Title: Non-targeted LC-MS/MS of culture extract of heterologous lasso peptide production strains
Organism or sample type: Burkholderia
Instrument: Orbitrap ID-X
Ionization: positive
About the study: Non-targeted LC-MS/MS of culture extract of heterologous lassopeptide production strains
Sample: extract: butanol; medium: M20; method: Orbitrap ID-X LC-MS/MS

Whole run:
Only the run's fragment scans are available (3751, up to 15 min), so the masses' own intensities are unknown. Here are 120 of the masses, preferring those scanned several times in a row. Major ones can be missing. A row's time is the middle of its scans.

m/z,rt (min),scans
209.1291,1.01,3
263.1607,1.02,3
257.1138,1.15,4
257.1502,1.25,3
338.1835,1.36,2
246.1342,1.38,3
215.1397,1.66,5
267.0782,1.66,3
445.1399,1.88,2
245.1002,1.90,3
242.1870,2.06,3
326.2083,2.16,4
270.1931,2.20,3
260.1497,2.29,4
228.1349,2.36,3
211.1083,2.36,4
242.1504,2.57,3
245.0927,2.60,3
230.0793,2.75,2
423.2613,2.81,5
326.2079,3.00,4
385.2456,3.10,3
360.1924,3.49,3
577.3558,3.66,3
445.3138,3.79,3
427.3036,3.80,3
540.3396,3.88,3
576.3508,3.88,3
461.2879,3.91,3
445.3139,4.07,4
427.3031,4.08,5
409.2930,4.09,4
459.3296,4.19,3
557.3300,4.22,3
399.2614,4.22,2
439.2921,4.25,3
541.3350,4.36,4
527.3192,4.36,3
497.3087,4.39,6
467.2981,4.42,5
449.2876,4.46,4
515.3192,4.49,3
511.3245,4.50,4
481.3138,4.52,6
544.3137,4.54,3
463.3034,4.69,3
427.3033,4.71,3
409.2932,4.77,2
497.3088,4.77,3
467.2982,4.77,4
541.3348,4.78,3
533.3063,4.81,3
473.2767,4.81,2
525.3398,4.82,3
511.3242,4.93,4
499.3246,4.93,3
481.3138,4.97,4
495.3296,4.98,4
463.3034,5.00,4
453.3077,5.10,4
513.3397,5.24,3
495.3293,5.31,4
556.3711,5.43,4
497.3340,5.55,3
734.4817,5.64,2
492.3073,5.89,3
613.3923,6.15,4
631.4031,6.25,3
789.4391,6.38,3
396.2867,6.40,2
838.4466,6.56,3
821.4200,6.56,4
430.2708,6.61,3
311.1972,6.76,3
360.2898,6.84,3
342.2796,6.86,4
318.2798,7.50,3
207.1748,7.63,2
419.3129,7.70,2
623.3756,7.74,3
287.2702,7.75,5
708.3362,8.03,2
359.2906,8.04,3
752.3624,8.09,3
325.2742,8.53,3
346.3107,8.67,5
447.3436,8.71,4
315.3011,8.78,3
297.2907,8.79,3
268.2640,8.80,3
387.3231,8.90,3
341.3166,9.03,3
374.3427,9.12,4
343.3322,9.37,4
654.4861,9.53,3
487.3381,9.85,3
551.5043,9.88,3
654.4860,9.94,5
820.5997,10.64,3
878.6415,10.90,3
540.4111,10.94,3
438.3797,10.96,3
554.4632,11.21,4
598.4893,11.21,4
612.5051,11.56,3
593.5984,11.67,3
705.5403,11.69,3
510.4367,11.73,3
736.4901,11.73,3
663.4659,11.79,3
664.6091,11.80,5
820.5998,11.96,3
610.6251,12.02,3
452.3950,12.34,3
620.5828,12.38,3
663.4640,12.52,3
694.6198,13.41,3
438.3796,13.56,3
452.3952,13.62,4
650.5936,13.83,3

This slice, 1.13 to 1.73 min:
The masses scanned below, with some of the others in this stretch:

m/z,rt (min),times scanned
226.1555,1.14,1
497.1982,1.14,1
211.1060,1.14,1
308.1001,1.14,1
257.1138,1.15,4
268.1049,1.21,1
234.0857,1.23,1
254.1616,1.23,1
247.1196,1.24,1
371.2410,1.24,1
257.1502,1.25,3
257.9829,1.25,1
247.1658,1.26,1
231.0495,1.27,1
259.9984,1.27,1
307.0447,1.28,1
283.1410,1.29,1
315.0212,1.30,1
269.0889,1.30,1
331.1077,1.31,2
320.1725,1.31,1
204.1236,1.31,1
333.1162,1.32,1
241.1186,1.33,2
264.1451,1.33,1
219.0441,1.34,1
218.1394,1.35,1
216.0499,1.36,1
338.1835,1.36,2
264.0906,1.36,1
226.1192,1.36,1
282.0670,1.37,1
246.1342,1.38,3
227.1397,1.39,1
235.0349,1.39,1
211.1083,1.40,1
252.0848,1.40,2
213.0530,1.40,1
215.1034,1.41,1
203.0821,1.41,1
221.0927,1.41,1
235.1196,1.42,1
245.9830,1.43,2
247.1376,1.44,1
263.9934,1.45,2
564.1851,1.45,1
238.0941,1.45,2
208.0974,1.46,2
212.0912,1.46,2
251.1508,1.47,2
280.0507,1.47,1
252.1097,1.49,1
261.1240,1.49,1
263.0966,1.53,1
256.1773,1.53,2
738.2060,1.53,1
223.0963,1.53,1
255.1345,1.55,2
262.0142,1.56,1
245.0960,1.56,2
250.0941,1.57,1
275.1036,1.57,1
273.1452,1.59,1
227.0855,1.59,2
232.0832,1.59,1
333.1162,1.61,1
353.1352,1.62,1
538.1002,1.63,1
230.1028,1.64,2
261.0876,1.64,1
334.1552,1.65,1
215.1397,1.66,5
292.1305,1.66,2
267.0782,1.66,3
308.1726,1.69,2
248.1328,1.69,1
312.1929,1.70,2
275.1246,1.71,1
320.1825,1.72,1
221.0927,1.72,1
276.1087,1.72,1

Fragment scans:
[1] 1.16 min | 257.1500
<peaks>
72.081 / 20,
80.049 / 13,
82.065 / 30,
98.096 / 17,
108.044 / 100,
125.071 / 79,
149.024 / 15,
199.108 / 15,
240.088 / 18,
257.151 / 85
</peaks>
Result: Best ion formula, uncertain: C12H21N2O4+.
Annotated peaks: 257.151 = precursor; 199.108 = C9H15N2O3+ loss of C3H6O; 125.071 = C6H9N2O+; 108.044 = C6H6NO+; 98.096 = C6H12N+; 82.065 = C5H8N+; 80.049 = C5H6N+; 72.081 = C4H10N+

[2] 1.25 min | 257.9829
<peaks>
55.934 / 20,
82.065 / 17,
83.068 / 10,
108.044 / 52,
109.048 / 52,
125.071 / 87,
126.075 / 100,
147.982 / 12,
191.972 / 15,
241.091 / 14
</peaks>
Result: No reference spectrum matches. No formula scored well.

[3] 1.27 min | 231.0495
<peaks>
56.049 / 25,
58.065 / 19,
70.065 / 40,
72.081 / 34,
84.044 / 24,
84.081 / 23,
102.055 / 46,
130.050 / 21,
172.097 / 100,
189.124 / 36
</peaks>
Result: The ion is C8H8N4NaO3+. This ion alone may not settle the call.

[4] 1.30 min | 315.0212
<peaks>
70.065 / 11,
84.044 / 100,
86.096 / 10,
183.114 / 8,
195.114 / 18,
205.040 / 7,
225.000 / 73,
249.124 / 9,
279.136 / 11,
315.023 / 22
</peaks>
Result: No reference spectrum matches. No formula scored well. By mass alone: 86.096 C5H12N+, 84.044 C4H6NO+, 70.065 C4H8N+. Possible markers: 84.044 (glutamate or glutamine fragment).

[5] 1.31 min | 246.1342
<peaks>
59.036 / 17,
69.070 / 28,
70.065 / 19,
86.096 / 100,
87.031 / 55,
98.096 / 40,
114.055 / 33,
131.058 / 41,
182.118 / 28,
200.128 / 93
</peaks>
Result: The ion is C11H20NO5+.
Annotated peaks: 200.128 = C10H18NO3+ loss of CH2O2; 182.118 = C10H16NO2+ loss of CH2O2 + H2O; 114.055 = C5H8NO2+; 98.096 = C6H12N+; 86.096 = C5H12N+; 70.065 = C4H8N+; 69.070 = C5H9+
Possible structures for C11H19NO5 [M+H]+ (probability): CC(C)CC(C(=O)O)N1CC(O)CC1C(=O)O: 11%; none of these: 89%

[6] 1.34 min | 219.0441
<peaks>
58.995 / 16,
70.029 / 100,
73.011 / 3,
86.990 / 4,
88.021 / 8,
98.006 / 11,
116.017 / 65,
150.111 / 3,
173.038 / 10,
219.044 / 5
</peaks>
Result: Likely formula C7H10N2O4S ([M+H]+, ion C7H11N2O4S+). Likely class: Carboxylic acids and derivatives.
Annotated peaks: 219.044 = precursor; 173.038 = C6H9N2O2S+ loss of CH2O2; 116.017 = C4H6NOS+; 98.006 = C4H4NS+; 88.021 = C3H6NS+; 86.990 = C3H3OS+; 70.029 = C3H4NO+; 58.995 = C2H3S+

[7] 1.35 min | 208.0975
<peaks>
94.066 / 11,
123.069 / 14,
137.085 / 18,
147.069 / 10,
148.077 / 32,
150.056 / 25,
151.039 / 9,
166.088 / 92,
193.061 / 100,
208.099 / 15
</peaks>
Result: The ion is C11H14NO3+. A better scan would help confirm this.

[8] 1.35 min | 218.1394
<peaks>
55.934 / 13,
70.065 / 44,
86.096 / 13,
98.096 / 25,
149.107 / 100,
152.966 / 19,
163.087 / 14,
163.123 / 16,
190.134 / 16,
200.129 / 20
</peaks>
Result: Best ion formula, uncertain: C10H20NO4+.

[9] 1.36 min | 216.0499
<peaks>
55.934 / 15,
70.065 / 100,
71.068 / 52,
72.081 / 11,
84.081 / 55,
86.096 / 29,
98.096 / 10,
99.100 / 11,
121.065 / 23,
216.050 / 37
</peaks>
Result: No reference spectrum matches. No formula scored well. By mass alone: 70.065 C4H8N+. Possible markers: 70.065 (proline immonium).

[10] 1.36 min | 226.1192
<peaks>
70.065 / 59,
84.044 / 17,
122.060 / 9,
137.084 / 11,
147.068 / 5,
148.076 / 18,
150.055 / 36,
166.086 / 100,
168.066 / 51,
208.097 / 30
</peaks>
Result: Likely formula C10H15N3O3 ([M+H]+, ion C10H16N3O3+).
Annotated peaks: 168.066 = C8H10NO3+ loss of C2H6N2; 166.086 = C9H12NO2+ loss of CH4N2O; 150.055 = C8H8NO2+ loss of C2H8N2O; 148.076 = C9H10NO+ loss of CH6N2O2; 137.084 = C8H11NO+•; 122.060 = C7H8NO+; 84.044 = C4H6NO+; 70.065 = C4H8N+

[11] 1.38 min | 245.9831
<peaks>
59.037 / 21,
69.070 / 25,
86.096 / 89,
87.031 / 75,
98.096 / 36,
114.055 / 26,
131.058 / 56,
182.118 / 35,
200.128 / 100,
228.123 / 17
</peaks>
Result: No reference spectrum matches. No formula scored well.

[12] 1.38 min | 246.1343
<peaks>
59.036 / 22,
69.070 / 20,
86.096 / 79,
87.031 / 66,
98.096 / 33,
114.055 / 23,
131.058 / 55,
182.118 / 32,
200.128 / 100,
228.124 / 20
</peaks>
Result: The ion is C11H20NO5+. Likely class: Carboxylic acids and derivatives.
Annotated peaks: 228.124 = C11H18NO4+ loss of H2O; 200.128 = C10H18NO3+ loss of CH2O2; 182.118 = C10H16NO2+ loss of CH2O2 + H2O; 114.055 = C5H8NO2+; 98.096 = C6H12N+; 86.096 = C5H12N+; 69.070 = C5H9+

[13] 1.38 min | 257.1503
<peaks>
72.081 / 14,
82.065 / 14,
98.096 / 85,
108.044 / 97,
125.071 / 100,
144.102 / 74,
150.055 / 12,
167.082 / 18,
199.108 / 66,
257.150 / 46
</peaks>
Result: Best ion formula, uncertain: C12H21N2O4+. A better scan would help confirm this.
Annotated peaks: 257.150 = precursor; 199.108 = C9H15N2O3+ loss of C3H6O; 167.082 = C8H11N2O2+ loss of C4H10O2; 144.102 = C7H14NO2+; 125.071 = C6H9N2O+; 108.044 = C6H6NO+; 98.096 = C6H12N+; 82.065 = C5H8N+; 72.081 = C4H10N+

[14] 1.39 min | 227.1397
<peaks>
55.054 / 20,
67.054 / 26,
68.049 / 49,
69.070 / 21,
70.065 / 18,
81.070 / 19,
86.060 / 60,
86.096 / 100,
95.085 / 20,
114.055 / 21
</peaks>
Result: Likely formula C11H18N2O3 ([M+H]+, ion C11H19N2O3+). Likely class: Carboxylic acids and derivatives.
Annotated peaks: 114.055 = C5H8NO2+; 95.085 = C7H11+; 86.096 = C5H12N+; 86.060 = C4H8NO+; 81.070 = C6H9+; 70.065 = C4H8N+; 69.070 = C5H9+; 68.049 = C4H6N+; 67.054 = C5H7+; 55.054 = C4H7+
Possible structures for C11H18N2O3 [M+H]+ (probability): cyclo(L-Leu-L-4-Hyp), CC(C)CC1NC(=O)C2CC(O)CN2C1=O: 7%; CC(C)CC1NC(=O)C2C(O)CCN2C1=O: 6%; CCC(C)C1NC(=O)C2CC(O)CN2C1=O: 5%; CCC(C)C1NC(=O)C2C(O)CCN2C1=O: 5%; none of these: 77%

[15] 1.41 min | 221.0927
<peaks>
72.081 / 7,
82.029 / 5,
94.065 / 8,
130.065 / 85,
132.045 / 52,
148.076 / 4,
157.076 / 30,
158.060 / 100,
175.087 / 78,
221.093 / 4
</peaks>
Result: Tentatively Oxindolylalanine, NC(CC1C(=O)Nc2ccccc21)C(=O)O (C11H12N2O3, [M+H]+).
Annotated peaks: 221.093 = precursor; 175.087 = C10H11N2O+ loss of CH2O2; 158.060 = C10H8NO+ loss of CH5NO2; 157.076 = C10H9N2+ loss of CH2O2 + H2O; 132.045 = C8H6NO+ loss of C3H7NO2; 130.065 = C9H8N+ loss of C2H5NO3; 94.065 = C6H8N+; 82.029 = C4H4NO+
Possible structures for C11H12N2O3 [M+H]+ (probability): Oxindolylalanine, NC(CC1C(=O)Nc2ccccc21)C(=O)O: 53%; O=C(O)C1CC2c3ccccc3NOC2N1: 4%; 2-(3-amino-2-oxo-3,4-dihydro-1H-quinolin-4-yl)acetic acid, NC1C(=O)Nc2ccccc2C1CC(=O)O: 4%; O=C(O)C1CC2(O)c3ccccc3NC2N1: 3%; none of these: 36%

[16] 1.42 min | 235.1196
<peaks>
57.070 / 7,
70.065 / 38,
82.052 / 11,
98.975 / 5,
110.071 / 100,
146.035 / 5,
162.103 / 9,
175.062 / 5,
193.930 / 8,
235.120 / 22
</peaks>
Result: C11H14N4O2, [M+H]+: Cyclo(his-pro) or an isomer (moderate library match). O=C1NC(Cc2cnc[nH]2)C(=O)N2CCCC12. Class: Organic acids and derivatives / Carboxylic acids and derivatives.
Annotated peaks: 235.120 = precursor; 162.103 = C9H12N3+ loss of C2H3NO2; 110.071 = C5H8N3+; 70.065 = C4H8N+

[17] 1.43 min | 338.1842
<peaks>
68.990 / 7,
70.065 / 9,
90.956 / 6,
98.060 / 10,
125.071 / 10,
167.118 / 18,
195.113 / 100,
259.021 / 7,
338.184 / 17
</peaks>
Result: Best ion formula, uncertain: C15H24N5O4+.
Annotated peaks: 338.184 = precursor; 195.113 = C10H15N2O2+; 167.118 = C9H15N2O+; 125.071 = C6H9N2O+; 98.060 = C5H8NO+; 70.065 = C4H8N+

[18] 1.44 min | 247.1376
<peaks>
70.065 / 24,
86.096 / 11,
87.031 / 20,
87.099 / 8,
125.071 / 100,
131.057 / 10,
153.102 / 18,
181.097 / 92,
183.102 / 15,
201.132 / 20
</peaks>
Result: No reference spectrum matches. No formula scored well. Precursor loses CH2O2 to 201.132.

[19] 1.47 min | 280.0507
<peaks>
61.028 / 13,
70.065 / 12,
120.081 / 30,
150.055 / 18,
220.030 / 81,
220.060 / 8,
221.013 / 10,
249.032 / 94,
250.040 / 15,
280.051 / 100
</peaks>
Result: Best ion formula, uncertain: C11H16Cl2NO3+.
Annotated peaks: 280.051 = precursor; 250.040 = C10H14Cl2NO2+ loss of CH2O; 249.032 = C10H13Cl2NO2+•; 221.013 = C9H11Cl2O2+ loss of C2H5NO; 220.030 = C9H12Cl2NO+ loss of C2H4O2; 150.055 = C8H8NO2+; 120.081 = C8H10N+; 70.065 = C4H8N+; 61.028 = C2H5O2+

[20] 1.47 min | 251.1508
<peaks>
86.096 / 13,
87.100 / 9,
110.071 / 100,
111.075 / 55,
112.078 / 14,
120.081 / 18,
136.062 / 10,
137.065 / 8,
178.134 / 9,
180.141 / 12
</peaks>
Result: Best ion formula, uncertain: C12H19N4O2+. Likely class: Carboxylic acids and derivatives.
Annotated peaks: 178.134 = C10H16N3+ loss of C2H3NO2; 120.081 = C8H10N+; 110.071 = C5H8N3+; 86.096 = C5H12N+

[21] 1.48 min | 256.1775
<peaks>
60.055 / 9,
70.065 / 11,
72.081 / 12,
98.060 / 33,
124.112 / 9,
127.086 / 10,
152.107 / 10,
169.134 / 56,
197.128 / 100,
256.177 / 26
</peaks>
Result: Likely formula C11H21N5O2 ([M+H]+, ion C11H22N5O2+). Likely class: Carboxylic acids and derivatives.
Annotated peaks: 256.177 = precursor; 197.128 = C10H17N2O2+ loss of CH5N3; 169.134 = C9H17N2O+ loss of C2H5N3O; 152.107 = C9H14NO+; 127.086 = C6H11N2O+; 124.112 = C8H14N+; 98.060 = C5H8NO+; 72.081 = C4H10N+; 70.065 = C4H8N+
Possible structures for C11H21N5O2 [M+H]+ (probability): CC(C)C1NC(=O)C(CCCNC(=N)N)NC1=O (in silico): 20%; none of these: 80%

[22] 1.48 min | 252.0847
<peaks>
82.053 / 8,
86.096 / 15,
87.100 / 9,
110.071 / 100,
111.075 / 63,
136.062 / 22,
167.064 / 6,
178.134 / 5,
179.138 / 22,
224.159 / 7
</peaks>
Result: The ion is C10H15NNaO5+. This ion alone may not settle the call.

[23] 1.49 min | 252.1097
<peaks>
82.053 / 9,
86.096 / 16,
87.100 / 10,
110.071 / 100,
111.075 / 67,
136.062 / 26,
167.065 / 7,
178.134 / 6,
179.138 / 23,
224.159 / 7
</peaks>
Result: Likely formula C10H13N5O3 ([M+H]+, ion C10H14N5O3+).
Annotated peaks: 136.062 = C5H6N5+; 110.071 = C5H8N3+

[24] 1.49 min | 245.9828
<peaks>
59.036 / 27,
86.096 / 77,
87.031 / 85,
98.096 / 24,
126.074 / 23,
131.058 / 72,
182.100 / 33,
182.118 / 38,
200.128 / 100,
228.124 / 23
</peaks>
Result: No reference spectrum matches. No formula scored well.

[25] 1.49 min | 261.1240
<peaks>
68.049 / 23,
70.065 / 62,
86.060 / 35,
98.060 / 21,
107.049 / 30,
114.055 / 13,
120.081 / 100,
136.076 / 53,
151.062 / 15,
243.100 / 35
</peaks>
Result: Likely formula C14H16N2O3 ([M+H]+, ion C14H17N2O3+). Likely class: Carboxylic acids and derivatives.
Annotated peaks: 136.076 = C8H10NO+; 120.081 = C8H10N+; 114.055 = C5H8NO2+; 107.049 = C7H7O+; 98.060 = C5H8NO+; 86.060 = C4H8NO+; 70.065 = C4H8N+; 68.049 = C4H6N+

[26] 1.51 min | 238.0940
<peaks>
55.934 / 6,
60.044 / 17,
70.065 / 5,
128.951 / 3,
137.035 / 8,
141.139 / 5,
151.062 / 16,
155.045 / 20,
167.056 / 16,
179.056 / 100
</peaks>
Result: Likely formula C9H11N5O3 ([M+H]+, ion C9H12N5O3+).
Annotated peaks: 179.056 = C7H7N4O2+ loss of C2H5NO; 167.056 = C6H7N4O2+ loss of C3H5NO; 155.045 = C6H7N2O3+ loss of C3H5N3; 151.062 = C6H7N4O+ loss of C3H5NO2; 137.035 = C6H5N2O2+; 70.065 = C4H8N+; 60.044 = C2H6NO+

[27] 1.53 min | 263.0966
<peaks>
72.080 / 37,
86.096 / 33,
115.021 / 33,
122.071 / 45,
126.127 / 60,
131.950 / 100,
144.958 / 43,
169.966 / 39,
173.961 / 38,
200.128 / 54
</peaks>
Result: Best ion formula, uncertain: C12H15N4OS+. A better scan would help confirm this. Much of the strong signal is not assigned to this ion.

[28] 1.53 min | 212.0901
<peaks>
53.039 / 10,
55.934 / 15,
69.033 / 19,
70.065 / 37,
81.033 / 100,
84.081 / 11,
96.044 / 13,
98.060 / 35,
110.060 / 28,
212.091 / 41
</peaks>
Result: Likely formula C10H13NO4 ([M+H]+, ion C10H14NO4+).
Annotated peaks: 212.091 = precursor; 110.060 = C6H8NO+; 98.060 = C5H8NO+; 96.044 = C5H6NO+; 84.081 = C5H10N+; 81.033 = C5H5O+; 70.065 = C4H8N+; 69.033 = C4H5O+; 53.039 = C4H5+

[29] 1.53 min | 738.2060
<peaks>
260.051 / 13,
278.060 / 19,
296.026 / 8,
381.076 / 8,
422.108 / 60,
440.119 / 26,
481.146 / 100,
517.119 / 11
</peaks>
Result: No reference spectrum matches. Formula candidates: C36H36NO16+, score 0.31.

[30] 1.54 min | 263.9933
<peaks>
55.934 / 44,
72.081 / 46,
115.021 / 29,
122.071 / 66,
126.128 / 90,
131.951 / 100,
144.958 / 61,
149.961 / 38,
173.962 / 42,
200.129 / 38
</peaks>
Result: Likely inorganic or metal-containing ion.

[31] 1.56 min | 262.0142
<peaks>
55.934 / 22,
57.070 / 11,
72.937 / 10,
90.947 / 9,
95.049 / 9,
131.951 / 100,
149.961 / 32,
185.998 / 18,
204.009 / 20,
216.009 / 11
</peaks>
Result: Likely iron adduct ion: FeC8H14O6+.

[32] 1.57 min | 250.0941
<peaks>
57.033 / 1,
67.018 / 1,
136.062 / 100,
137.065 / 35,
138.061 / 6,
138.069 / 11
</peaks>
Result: The ion is C10H12N5O3+.
Annotated peaks: 136.062 = C5H6N5+

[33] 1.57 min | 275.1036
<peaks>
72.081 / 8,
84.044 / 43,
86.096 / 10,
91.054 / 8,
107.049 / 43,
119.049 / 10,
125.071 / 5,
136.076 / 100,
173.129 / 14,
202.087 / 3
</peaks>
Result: Best ion formula, uncertain: C14H15N2O4+.
Annotated peaks: 136.076 = C8H10NO+; 125.071 = C6H9N2O+; 119.049 = C8H7O+; 107.049 = C7H7O+; 91.054 = C7H7+; 84.044 = C4H6NO+; 72.081 = C4H10N+

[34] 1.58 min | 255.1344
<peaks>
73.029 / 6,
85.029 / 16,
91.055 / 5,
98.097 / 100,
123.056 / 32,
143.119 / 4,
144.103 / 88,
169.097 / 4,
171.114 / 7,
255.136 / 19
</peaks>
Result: The ion is C12H19N2O4+. Likely class: Carboxylic acids and derivatives.
Annotated peaks: 255.136 = precursor; 169.097 = C8H13N2O2+ loss of C4H6O2; 143.119 = C7H15N2O+; 123.056 = C6H7N2O+; 98.097 = C6H12N+; 91.055 = C7H7+; 85.029 = C4H5O2+; 73.029 = C3H5O2+

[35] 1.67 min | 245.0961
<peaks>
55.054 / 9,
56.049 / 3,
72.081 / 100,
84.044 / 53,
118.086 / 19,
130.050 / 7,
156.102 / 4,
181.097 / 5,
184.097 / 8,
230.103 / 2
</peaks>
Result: Likely formula C10H16N2O3S ([M+H]+, ion C10H17N2O3S+). A better scan would help confirm this.
Annotated peaks: 184.097 = C9H14NO3+ loss of CH3NS; 181.097 = C9H13N2O2+ loss of CH4OS; 130.050 = C5H8NO3+; 118.086 = C5H12NO2+; 84.044 = C4H6NO+; 72.081 = C4H10N+; 55.054 = C4H7+
Possible structures for C10H16N2O3S [M+H]+ (probability): Cyclo(L-Pro-OMet), C[S+]([O-])CCC1NC(=O)C2CCCN2C1=O: 50%; none of these: 50%

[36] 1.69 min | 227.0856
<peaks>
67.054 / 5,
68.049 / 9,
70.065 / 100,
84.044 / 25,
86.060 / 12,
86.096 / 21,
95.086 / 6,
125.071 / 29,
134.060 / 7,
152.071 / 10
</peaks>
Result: Best ion formula, uncertain: C10H15N2O2S+.
Annotated peaks: 152.071 = C8H10NO2+ loss of C2H5NS; 134.060 = C8H8NO+ loss of C2H7NOS; 125.071 = C6H9N2O+; 95.086 = C7H11+; 86.096 = C5H12N+; 86.060 = C4H8NO+; 84.044 = C4H6NO+; 70.065 = C4H8N+; 68.049 = C4H6N+; 67.054 = C5H7+

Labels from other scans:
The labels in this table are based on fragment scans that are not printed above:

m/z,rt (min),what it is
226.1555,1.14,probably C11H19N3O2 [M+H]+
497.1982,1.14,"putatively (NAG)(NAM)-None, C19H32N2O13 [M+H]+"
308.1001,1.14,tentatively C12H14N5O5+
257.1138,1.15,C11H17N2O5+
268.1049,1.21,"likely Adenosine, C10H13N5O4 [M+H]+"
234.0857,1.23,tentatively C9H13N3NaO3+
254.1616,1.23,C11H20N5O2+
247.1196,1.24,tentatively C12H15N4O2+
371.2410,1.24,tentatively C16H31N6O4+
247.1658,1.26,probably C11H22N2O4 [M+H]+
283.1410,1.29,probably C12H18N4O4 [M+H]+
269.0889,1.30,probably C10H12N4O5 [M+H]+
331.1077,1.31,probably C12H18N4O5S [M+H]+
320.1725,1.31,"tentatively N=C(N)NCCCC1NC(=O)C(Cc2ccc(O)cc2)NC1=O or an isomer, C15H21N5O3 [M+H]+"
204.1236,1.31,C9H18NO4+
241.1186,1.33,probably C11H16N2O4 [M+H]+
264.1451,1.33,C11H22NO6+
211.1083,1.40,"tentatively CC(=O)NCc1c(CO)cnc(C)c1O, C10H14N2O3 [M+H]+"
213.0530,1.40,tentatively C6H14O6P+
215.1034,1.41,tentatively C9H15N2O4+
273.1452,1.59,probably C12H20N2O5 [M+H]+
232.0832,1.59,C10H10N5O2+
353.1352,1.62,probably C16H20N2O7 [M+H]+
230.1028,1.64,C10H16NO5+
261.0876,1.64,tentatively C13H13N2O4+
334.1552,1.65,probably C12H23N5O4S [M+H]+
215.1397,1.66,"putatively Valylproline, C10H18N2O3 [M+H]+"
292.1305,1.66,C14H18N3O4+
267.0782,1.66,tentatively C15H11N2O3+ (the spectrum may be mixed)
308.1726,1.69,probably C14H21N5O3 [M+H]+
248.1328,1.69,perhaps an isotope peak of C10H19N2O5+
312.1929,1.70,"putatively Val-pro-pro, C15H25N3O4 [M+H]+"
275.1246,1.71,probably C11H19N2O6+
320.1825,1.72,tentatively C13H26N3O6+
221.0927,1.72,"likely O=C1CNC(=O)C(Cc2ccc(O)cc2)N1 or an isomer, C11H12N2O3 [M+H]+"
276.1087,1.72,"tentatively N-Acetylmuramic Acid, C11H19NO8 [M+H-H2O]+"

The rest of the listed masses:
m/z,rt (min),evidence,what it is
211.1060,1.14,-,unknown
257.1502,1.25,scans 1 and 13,tentatively C12H21N2O4+
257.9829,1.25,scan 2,unknown
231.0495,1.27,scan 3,probably C8H8N4NaO3+
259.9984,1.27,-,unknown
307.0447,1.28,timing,probably [M+K]+ of the molecule that gives 269.0889 (C10H12N4O5)
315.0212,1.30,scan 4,unknown
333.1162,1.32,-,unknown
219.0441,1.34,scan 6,probably C7H10N2O4S [M+H]+
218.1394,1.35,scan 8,tentatively C10H20NO4+
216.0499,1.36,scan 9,unknown
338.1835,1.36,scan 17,tentatively C15H24N5O4+
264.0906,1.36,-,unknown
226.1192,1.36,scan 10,probably C10H15N3O3 [M+H]+
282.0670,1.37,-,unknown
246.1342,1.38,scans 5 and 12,C11H20NO5+
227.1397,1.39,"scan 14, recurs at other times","probably C11H18N2O3 [M+H]+ (perhaps background, or a peak's tail)"
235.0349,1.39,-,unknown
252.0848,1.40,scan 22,probably C10H15NNaO5+
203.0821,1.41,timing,probably [M+H-H2O]+ of the molecule that gives 221.0927 (tentatively Oxindolylalanine)
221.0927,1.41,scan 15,"tentatively Oxindolylalanine, C11H12N2O3 [M+H]+"
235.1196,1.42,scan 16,"tentatively Cyclo(his-pro) or an isomer, C11H14N4O2 [M+H]+"
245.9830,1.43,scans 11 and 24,unknown
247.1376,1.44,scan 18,unknown
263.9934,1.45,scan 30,probably an inorganic or metal-containing ion
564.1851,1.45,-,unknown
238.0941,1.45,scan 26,probably C9H11N5O3 [M+H]+
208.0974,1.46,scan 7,probably C11H14NO3+
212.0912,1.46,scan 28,probably C10H13NO4 [M+H]+
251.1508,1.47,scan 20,tentatively C12H19N4O2+
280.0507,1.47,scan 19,tentatively C11H16Cl2NO3+
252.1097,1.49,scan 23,probably C10H13N5O3 [M+H]+
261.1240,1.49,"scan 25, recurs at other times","probably C14H16N2O3 [M+H]+ (perhaps background, or a peak's tail)"
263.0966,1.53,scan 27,tentatively C12H15N4OS+ (the spectrum may be mixed)
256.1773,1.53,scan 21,probably C11H21N5O2 [M+H]+
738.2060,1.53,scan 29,unknown
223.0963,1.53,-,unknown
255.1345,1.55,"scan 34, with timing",probably [M+H-H2O]+ of the molecule that gives 273.1452 (C12H20N2O5)
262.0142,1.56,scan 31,probably an iron adduct ion
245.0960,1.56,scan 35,probably C10H16N2O3S [M+H]+
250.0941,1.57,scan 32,C10H12N5O3+
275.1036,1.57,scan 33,tentatively C14H15N2O4+
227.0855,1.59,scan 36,tentatively C10H15N2O2S+
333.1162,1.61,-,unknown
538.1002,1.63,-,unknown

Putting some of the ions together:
- At 1.30 min, 2 masses probably come from one molecule, C10H12N4O5: 269.0889 [M+H]+ and 307.0447 [M+K]+.
- At 1.41 min, 2 masses probably come from one molecule, tentatively Oxindolylalanine (C11H12N2O3): 221.0927 [M+H]+ and 203.0821 [M+H-H2O]+.
- At 1.59 min, 2 masses probably come from one molecule, C12H20N2O5: 273.1452 [M+H]+ and 255.1345 [M+H-H2O]+.